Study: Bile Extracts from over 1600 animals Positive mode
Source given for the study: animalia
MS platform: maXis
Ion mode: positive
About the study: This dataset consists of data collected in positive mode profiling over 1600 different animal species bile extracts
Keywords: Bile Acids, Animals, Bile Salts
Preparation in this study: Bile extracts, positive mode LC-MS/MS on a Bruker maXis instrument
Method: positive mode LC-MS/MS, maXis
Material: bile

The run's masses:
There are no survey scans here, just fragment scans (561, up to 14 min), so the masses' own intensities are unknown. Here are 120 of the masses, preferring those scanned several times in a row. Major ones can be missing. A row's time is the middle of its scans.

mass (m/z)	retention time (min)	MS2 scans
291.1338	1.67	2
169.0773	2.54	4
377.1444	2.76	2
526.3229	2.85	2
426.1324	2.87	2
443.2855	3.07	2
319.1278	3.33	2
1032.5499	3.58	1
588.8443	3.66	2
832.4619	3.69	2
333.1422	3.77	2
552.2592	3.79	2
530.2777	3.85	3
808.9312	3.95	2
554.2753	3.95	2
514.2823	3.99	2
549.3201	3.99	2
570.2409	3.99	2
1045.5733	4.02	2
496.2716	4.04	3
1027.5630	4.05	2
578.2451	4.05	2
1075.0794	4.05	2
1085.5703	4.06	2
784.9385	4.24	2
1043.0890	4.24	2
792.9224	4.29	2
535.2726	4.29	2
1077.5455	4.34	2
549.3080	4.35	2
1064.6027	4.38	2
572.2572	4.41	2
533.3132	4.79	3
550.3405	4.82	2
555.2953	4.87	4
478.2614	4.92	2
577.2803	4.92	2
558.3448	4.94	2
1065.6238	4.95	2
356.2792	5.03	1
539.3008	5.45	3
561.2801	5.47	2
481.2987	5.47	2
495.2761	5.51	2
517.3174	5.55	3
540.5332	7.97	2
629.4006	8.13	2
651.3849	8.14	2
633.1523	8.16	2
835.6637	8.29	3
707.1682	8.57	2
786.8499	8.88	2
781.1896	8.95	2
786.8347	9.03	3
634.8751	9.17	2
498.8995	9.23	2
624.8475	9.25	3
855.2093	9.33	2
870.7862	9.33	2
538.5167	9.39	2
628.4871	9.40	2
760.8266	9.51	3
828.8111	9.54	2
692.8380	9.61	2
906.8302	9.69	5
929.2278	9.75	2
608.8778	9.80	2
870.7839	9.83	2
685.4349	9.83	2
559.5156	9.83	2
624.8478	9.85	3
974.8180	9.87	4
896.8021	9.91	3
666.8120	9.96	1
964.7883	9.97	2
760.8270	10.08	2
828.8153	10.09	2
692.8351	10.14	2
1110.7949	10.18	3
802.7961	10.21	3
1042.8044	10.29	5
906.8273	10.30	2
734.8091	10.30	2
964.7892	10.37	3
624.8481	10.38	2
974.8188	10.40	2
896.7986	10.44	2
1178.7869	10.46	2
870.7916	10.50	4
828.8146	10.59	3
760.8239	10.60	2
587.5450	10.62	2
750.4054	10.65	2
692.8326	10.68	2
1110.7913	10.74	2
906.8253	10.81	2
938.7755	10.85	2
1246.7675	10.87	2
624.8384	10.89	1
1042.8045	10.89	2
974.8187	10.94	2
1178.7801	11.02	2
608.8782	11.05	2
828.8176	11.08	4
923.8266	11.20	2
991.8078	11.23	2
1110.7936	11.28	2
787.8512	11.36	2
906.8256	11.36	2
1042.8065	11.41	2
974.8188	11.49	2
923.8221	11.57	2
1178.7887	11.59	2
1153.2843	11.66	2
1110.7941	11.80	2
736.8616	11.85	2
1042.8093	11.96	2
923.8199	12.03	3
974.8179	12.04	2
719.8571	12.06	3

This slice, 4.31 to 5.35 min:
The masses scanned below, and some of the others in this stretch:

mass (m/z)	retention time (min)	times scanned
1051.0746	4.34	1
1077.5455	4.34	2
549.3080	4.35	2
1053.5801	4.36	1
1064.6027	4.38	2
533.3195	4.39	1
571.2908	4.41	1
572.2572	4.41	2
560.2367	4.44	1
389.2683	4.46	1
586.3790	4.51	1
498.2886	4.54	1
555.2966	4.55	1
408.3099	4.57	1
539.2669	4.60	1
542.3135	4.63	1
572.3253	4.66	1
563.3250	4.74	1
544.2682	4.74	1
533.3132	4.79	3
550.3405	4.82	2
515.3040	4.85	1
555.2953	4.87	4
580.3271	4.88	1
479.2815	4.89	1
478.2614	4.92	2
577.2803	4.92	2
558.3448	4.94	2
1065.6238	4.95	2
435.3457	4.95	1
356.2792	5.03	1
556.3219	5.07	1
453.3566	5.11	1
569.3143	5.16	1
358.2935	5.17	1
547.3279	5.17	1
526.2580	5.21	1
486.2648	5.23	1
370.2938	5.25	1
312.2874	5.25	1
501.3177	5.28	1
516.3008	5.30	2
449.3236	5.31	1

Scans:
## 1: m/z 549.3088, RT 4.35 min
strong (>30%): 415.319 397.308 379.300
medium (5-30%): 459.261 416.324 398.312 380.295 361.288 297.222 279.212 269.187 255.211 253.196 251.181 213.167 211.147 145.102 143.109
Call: C27H49O9S+; most likely C27H48O9S as [M+H]+. No structure assigned. Much of the strong signal is not assigned to this ion.

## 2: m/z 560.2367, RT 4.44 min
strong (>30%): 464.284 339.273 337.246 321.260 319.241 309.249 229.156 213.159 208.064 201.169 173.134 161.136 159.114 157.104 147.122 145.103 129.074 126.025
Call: Tentative composition C26H42NO8S2+.
Peaks: 129.074: C7H13S+; 145.103: C8H17S+; 157.104: C9H17S+; 161.136: C9H21S+; 173.134: C10H21S+; 208.064: C7H14NO4S+; 319.241: C24H31+; 339.273: C21H39OS+; 464.284: C26H42NO4S+ (O4S lost)

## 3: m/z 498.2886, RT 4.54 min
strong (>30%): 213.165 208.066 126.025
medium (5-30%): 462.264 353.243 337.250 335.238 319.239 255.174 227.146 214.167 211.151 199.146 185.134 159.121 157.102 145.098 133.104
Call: [M+H-H2O]+ of C26H45NO7S; probably CC(CCC(=O)NCCS(=O)(=O)O)C1C(O)CC2C3C(O)CC4CC(O)CCC4(C)C3CCC21C or a near isomer. Likely class: Steroids and steroid derivatives.
Peaks: 133.104: C7H17S+; 157.102: C12H13+; 159.121: C9H19S+; 185.134: C14H17+; 211.151: C13H23S+; 227.146: C13H23OS+; 255.174: C18H23O+; 319.239: C24H31+; 337.250: C24H33O+; 462.264: C26H40NO4S+ (2 H2O lost)

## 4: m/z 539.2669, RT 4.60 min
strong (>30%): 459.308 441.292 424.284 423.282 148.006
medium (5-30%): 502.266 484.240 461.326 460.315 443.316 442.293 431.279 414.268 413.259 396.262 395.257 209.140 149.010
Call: Tentative composition C26H44NaO8S+. This scan alone may not settle the call.

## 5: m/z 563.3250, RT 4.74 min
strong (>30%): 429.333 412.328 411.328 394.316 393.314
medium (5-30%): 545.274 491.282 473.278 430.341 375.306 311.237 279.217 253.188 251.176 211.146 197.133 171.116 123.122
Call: Ion formula C28H51O9S+; adduct and structure open. Much of the strong signal is not assigned to this ion.

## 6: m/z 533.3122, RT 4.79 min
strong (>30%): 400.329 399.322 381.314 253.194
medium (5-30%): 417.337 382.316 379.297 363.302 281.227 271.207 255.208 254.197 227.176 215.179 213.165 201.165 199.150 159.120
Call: Ion formula C27H49O8S+; adduct and structure open. Much of the strong signal is not assigned to this ion.

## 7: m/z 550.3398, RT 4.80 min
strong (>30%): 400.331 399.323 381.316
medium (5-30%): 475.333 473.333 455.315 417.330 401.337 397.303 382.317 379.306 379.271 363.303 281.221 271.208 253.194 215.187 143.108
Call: Ion formula C27H52NO8S+; adduct and structure open.
Peaks: 253.194: C19H25+; 271.208: C16H31OS+; 379.271: C19H39O7+; 381.316: C24H45OS+; 455.315: C26H47O4S+ (CH5NO4 lost)

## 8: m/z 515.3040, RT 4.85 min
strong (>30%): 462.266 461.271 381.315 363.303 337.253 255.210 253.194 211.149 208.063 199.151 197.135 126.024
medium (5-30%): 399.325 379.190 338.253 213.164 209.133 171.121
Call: Ion formula C27H47O7S+; adduct and structure open. Likely class: Steroids and steroid derivatives.
Peaks: 171.121: C10H19S+; 197.135: C12H21S+; 199.151: C12H23S+; 209.133: C16H17+; 211.149: C16H19+; 213.164: C16H21+; 253.194: C19H25+; 255.210: C19H27+; 381.315: C24H45OS+; 461.271: C27H41O4S+ (3 H2O lost)

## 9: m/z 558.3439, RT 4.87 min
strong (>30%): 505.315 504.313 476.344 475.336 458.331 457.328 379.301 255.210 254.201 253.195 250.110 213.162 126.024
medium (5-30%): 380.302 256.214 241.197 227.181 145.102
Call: [M+H]+ of C29H51NO7S; a weak lead is CC(CCCC(C)C1CCC2C3C(O)CC4CC(O)CCC4(C)C3CC(O)C12C)C(=O)NCCS(=O)(=O)O or something close to it. Likely class: Steroids and steroid derivatives.
Peaks: 145.102: C11H13+; 213.162: C16H21+; 241.197: C15H29S+; 250.110: C10H20NO4S+; 253.195: C19H25+; 255.210: C19H27+; 457.328: C29H45O4+; 458.331: C25H48NO4S+; 504.313: C29H46NO4S+ (3 H2O lost)
Ranked candidates for C29H51NO7S [M+H]+: CC(CCCC(C)C1CCC2C3C(O)CC4CC(O)CCC4(C)C3CC(O)C12C)C(=O)NCCS(=O)(=O)O, p=39%; other, p=61%

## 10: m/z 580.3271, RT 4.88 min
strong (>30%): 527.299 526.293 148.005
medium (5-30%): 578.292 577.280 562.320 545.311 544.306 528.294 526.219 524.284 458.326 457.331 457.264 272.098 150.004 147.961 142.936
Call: Appears at about the same time as scan 9, and the two masses fit one molecule, C29H51NO7S, as [M+H]+ there and [M+Na]+ here. So this ion is probably C29H51NNaO7S+.
Peaks: 148.005: C4H6NO3S+; 150.004: C3H4NO6+; 562.320: C29H49NNaO6S+ (H2O lost)

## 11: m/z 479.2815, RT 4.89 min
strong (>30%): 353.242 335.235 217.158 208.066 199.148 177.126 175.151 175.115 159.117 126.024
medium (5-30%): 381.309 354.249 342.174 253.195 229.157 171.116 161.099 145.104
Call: Tentative composition C27H43O5S+. This scan alone may not settle the call.
Peaks: 145.104: C8H17S+; 159.117: C12H15+; 161.099: C8H17OS+; 171.116: C13H15+; 175.115: C9H19OS+; 175.151: C10H23S+; 177.126: C12H17O+; 199.148: C15H19+; 217.158: C15H21O+; 229.157: C16H21O+; 253.195: C19H25+; 335.235: C24H31O+

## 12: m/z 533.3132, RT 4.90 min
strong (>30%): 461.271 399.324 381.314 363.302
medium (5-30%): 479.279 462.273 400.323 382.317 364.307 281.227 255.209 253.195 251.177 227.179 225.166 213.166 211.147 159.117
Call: Ion formula C27H49O8S+; adduct and structure open. Much of the strong signal is not assigned to this ion.

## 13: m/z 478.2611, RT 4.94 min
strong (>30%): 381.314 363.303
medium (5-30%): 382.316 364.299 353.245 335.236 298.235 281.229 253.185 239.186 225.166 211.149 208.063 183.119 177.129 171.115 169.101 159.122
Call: Tentative composition C26H40NO5S+. This scan alone may not settle the call.
Peaks: 169.101: C13H13+; 171.115: C13H15+; 177.129: C12H17O+; 183.119: C11H19S+; 208.063: C7H14NO4S+; 225.166: C14H25S+; 281.229: C18H33S+; 298.235: C17H32NO3+; 335.236: C24H31O+; 353.245: C24H33O2+

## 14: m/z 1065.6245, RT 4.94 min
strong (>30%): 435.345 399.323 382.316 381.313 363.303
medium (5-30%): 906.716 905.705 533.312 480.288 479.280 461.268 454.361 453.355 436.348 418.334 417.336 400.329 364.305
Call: Tentative composition C54H97O16S2+.
Peaks: 363.303: C27H39+; 381.313: C27H41O+; 399.323: C27H43O2+; 435.345: C27H47O4+

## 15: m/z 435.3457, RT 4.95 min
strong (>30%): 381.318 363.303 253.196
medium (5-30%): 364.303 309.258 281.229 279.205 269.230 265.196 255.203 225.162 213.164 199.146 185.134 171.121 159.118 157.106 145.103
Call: Low-mass fragments fit 159.118 C12H15+. No formula scored well. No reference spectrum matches.

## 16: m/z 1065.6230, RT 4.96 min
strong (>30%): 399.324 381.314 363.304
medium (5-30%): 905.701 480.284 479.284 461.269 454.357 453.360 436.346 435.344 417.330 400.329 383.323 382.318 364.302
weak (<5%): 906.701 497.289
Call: Tentative composition C54H97O16S2+.
Peaks: 363.304: C27H39+; 381.314: C27H41O+; 399.324: C27H43O2+; 435.344: C27H47O4+

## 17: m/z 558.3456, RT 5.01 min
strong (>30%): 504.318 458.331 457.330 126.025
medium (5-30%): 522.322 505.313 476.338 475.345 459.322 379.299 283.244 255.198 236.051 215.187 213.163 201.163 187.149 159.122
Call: Tentative composition C29H52NO7S+.
Peaks: 187.149: C14H19+; 201.163: C15H21+; 213.163: C16H21+; 458.331: C25H48NO4S+; 504.318: C29H46NO4S+ (3 H2O lost); 522.322: C29H48NO5S+ (2 H2O lost)
Ranked candidates for C29H51NO7S [M+H]+: CC(CCCC(C)C1CCC2C3C(O)CC4CC(O)CCC4(C)C3CC(O)C12C)C(=O)NCCS(=O)(=O)O, p=22%; CC(CCCC(C)C1CCC2C3C(O)CC4CC(O)CC(O)C4(C)C3CCC12C)C(=O)NCCS(=O)(=O)O, p=4%; CC(C)C(CS(=O)(=O)O)NC(=O)CCC(C)C1CCC2C3C(O)CC4CC(O)CCC4(C)C3CC(O)C12C, p=4%; CCC1C(O)C2C(CC(O)C3(C)C(C(C)CCC(=O)N(C)CCS(=O)(=O)O)CCC23)C2(C)CCC(O)CC12, p=3%; other, p=67%

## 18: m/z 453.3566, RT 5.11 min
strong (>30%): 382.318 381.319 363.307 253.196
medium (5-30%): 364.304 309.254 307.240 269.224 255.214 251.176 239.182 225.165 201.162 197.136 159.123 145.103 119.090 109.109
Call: [M+H]+ of C27H48O5; a weak lead is 5b-Cholestane-3a,7a,12a,23R,25-pentol, CC(CC(O)CC(C)(C)O)C1CCC2C3C(O)CC4CC(O)CCC4(C)C3CC(O)C12C or something close to it. Much of the strong signal is not assigned to this ion.

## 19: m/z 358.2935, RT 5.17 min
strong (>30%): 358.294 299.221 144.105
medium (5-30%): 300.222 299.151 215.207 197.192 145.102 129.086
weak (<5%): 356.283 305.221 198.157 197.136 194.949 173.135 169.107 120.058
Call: Tentative composition C20H40NO4+.

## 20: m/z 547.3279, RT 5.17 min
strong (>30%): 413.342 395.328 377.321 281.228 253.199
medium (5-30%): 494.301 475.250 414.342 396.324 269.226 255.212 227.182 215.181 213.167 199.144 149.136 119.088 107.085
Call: Ion formula C28H51O8S+; adduct and structure open. Likely class: Steroids and steroid derivatives.
Peaks: 107.085: C8H11+; 119.088: C6H15S+; 213.167: C13H25S+; 227.182: C14H27S+; 253.199: C16H29S+; 269.226: C20H29+; 377.321: C25H45S+; 413.342: C25H49O2S+

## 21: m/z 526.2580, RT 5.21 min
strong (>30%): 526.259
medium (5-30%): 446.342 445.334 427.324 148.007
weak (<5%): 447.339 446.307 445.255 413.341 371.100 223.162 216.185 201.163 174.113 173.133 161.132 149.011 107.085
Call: Low-mass fragments fit 173.133 C13H17+, 161.132 C12H17+, 107.085 C8H11+. No formula scored well. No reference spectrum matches.

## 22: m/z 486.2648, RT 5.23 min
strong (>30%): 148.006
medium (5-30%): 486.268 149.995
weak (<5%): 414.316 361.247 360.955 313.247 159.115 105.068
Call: Tentative composition C26H41NNaO4S+. May be an in-source fragment.
Peaks: 148.006: C4H6NO3S+; 361.247: C24H34NaO+; 486.268: C26H41NNaO4S+ (precursor)

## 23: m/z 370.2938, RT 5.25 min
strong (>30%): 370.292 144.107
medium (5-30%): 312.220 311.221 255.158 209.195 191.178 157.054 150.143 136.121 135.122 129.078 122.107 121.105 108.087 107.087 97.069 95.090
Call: Tentative composition C21H40NO4+.

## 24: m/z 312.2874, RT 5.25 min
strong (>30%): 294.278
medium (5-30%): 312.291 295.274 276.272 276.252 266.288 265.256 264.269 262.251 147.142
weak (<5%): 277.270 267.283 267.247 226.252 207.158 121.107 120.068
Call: Ion formula C19H38NO2+; adduct and structure open. This scan alone may not settle the call.
Peaks: 262.251: C18H32N+; 264.269: C18H34N+ (CH4O2 lost); 294.278: C19H36NO+ (H2O lost); 312.291: C19H38NO2+ (precursor)

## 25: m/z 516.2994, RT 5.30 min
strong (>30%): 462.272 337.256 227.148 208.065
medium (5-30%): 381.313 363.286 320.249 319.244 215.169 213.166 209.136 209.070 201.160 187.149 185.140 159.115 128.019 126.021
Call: C26H46NO7S+; most likely C26H45NO7S as [M+H]+. No structure assigned.
Peaks: 126.021: C2H8NO3S+; 128.019: CH6NO6+; 159.115: C12H15+; 208.065: C7H14NO4S+; 213.166: C13H25S+; 227.148: C13H23OS+; 363.286: C23H39O3+
Ranked candidates for C26H45NO7S [M+H]+: CC(CCC(=O)NCCS(=O)(=O)O)C1C(O)CC2C3C(O)CC4CC(O)CCC4(C)C3CCC21C, p=26%; CC(CCC(=O)NCCS(=O)(=O)O)C1CCC2C3(O)CCC4CC(O)CCC4(C)C3CC(O)C12C, p=11%; CC(CCC(=O)NCCS(=O)(=O)O)C1CCC2(O)C3C(O)CC4CC(O)CCC4(C)C3CCC12C, p=6%; Taurocholic acid, CC(CCC(=O)NCCS(=O)(=O)O)C1CCC2C3C(O)CC4CC(O)CCC4(C)C3CC(O)C12C, p=6%; other, p=51%

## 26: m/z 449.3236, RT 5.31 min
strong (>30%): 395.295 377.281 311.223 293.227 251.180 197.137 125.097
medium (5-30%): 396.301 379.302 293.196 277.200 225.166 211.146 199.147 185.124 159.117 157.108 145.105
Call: Tentative composition C27H45O5+. Likely class: Steroids and steroid derivatives.
Peaks: 125.097: C8H13O+; 159.117: C12H15+; 199.147: C15H19+; 211.146: C16H19+; 277.200: C14H29O5+; 311.223: C18H31O4+; 377.281: C27H37O+; 395.295: C27H39O2+ (3 H2O lost)

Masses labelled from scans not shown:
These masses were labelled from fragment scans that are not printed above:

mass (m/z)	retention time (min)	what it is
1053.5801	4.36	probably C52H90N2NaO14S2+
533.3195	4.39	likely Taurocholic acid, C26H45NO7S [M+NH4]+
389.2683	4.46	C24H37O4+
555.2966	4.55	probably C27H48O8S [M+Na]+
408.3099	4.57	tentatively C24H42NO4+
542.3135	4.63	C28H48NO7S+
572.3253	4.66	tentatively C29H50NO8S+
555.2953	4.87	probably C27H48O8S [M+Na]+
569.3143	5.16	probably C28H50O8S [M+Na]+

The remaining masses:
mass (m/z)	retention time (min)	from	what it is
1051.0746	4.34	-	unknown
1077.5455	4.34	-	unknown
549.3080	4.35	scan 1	probably C27H48O9S [M+H]+ (the spectrum may be mixed)
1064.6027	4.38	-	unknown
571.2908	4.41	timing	probably [M+Na]+ of the molecule that gives 549.3080 (C27H48O9S)
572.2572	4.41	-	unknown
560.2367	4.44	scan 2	tentatively C26H42NO8S2+
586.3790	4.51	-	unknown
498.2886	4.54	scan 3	likely CC(CCC(=O)NCCS(=O)(=O)O)C1C(O)CC2C3C(O)CC4CC(O)CCC4(C)C3CCC21C or an isomer, C26H45NO7S [M+H-H2O]+
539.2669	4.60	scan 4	tentatively C26H44NaO8S+
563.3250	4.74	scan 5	probably C28H51O9S+ (the spectrum may be mixed)
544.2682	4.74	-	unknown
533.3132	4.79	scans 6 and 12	probably C27H49O8S+ (the spectrum may be mixed)
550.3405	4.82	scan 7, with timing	probably [M+NH4]+ of the molecule that gives 555.2953 (C27H48O8S)
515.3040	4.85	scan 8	C27H47O7S+
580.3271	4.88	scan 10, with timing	probably [M+Na]+ of the molecule that gives 558.3448 (C29H51NO7S)
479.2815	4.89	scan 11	tentatively C27H43O5S+
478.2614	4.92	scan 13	tentatively C26H40NO5S+
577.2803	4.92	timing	probably [M+2Na-H]+ of the molecule that gives 555.2953 (C27H48O8S)
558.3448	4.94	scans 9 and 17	tentatively CC(CCCC(C)C1CCC2C3C(O)CC4CC(O)CCC4(C)C3CC(O)C12C)C(=O)NCCS(=O)(=O)O or an isomer, C29H51NO7S [M+H]+
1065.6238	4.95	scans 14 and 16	tentatively C54H97O16S2+
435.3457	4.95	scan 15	unknown
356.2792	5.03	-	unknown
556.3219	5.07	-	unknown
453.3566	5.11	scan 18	tentatively 5b-Cholestane-3a,7a,12a,23R,25-pentol or an isomer, C27H48O5 [M+H]+ (the spectrum may be mixed)
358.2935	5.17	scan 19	tentatively C20H40NO4+
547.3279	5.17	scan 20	C28H51O8S+
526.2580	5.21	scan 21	unknown
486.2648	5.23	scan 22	tentatively C26H41NNaO4S+
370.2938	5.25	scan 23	tentatively C21H40NO4+
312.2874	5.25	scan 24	probably C19H38NO2+
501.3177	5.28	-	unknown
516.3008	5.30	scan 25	probably C26H45NO7S [M+H]+
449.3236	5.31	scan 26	tentatively C27H45O5+

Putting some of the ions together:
- At 4.35 min, 2 masses probably come from one molecule, C27H48O9S: 549.3080 [M+H]+ and 571.2908 [M+Na]+.
- At 4.87 min, 3 masses probably come from one molecule, C27H48O8S: 555.2953 [M+Na]+, 550.3405 [M+NH4]+ and 577.2803 [M+2Na-H]+.
- At 4.94 min, 2 masses probably come from one molecule, tentatively CC(CCCC(C)C1CCC2C3C(O)CC4CC(O)CCC4(C)C3CC(O)C12C)C(=O)NCCS(=O)(=O)O or an isomer (C29H51NO7S): 558.3448 [M+H]+ and 580.3271 [M+Na]+.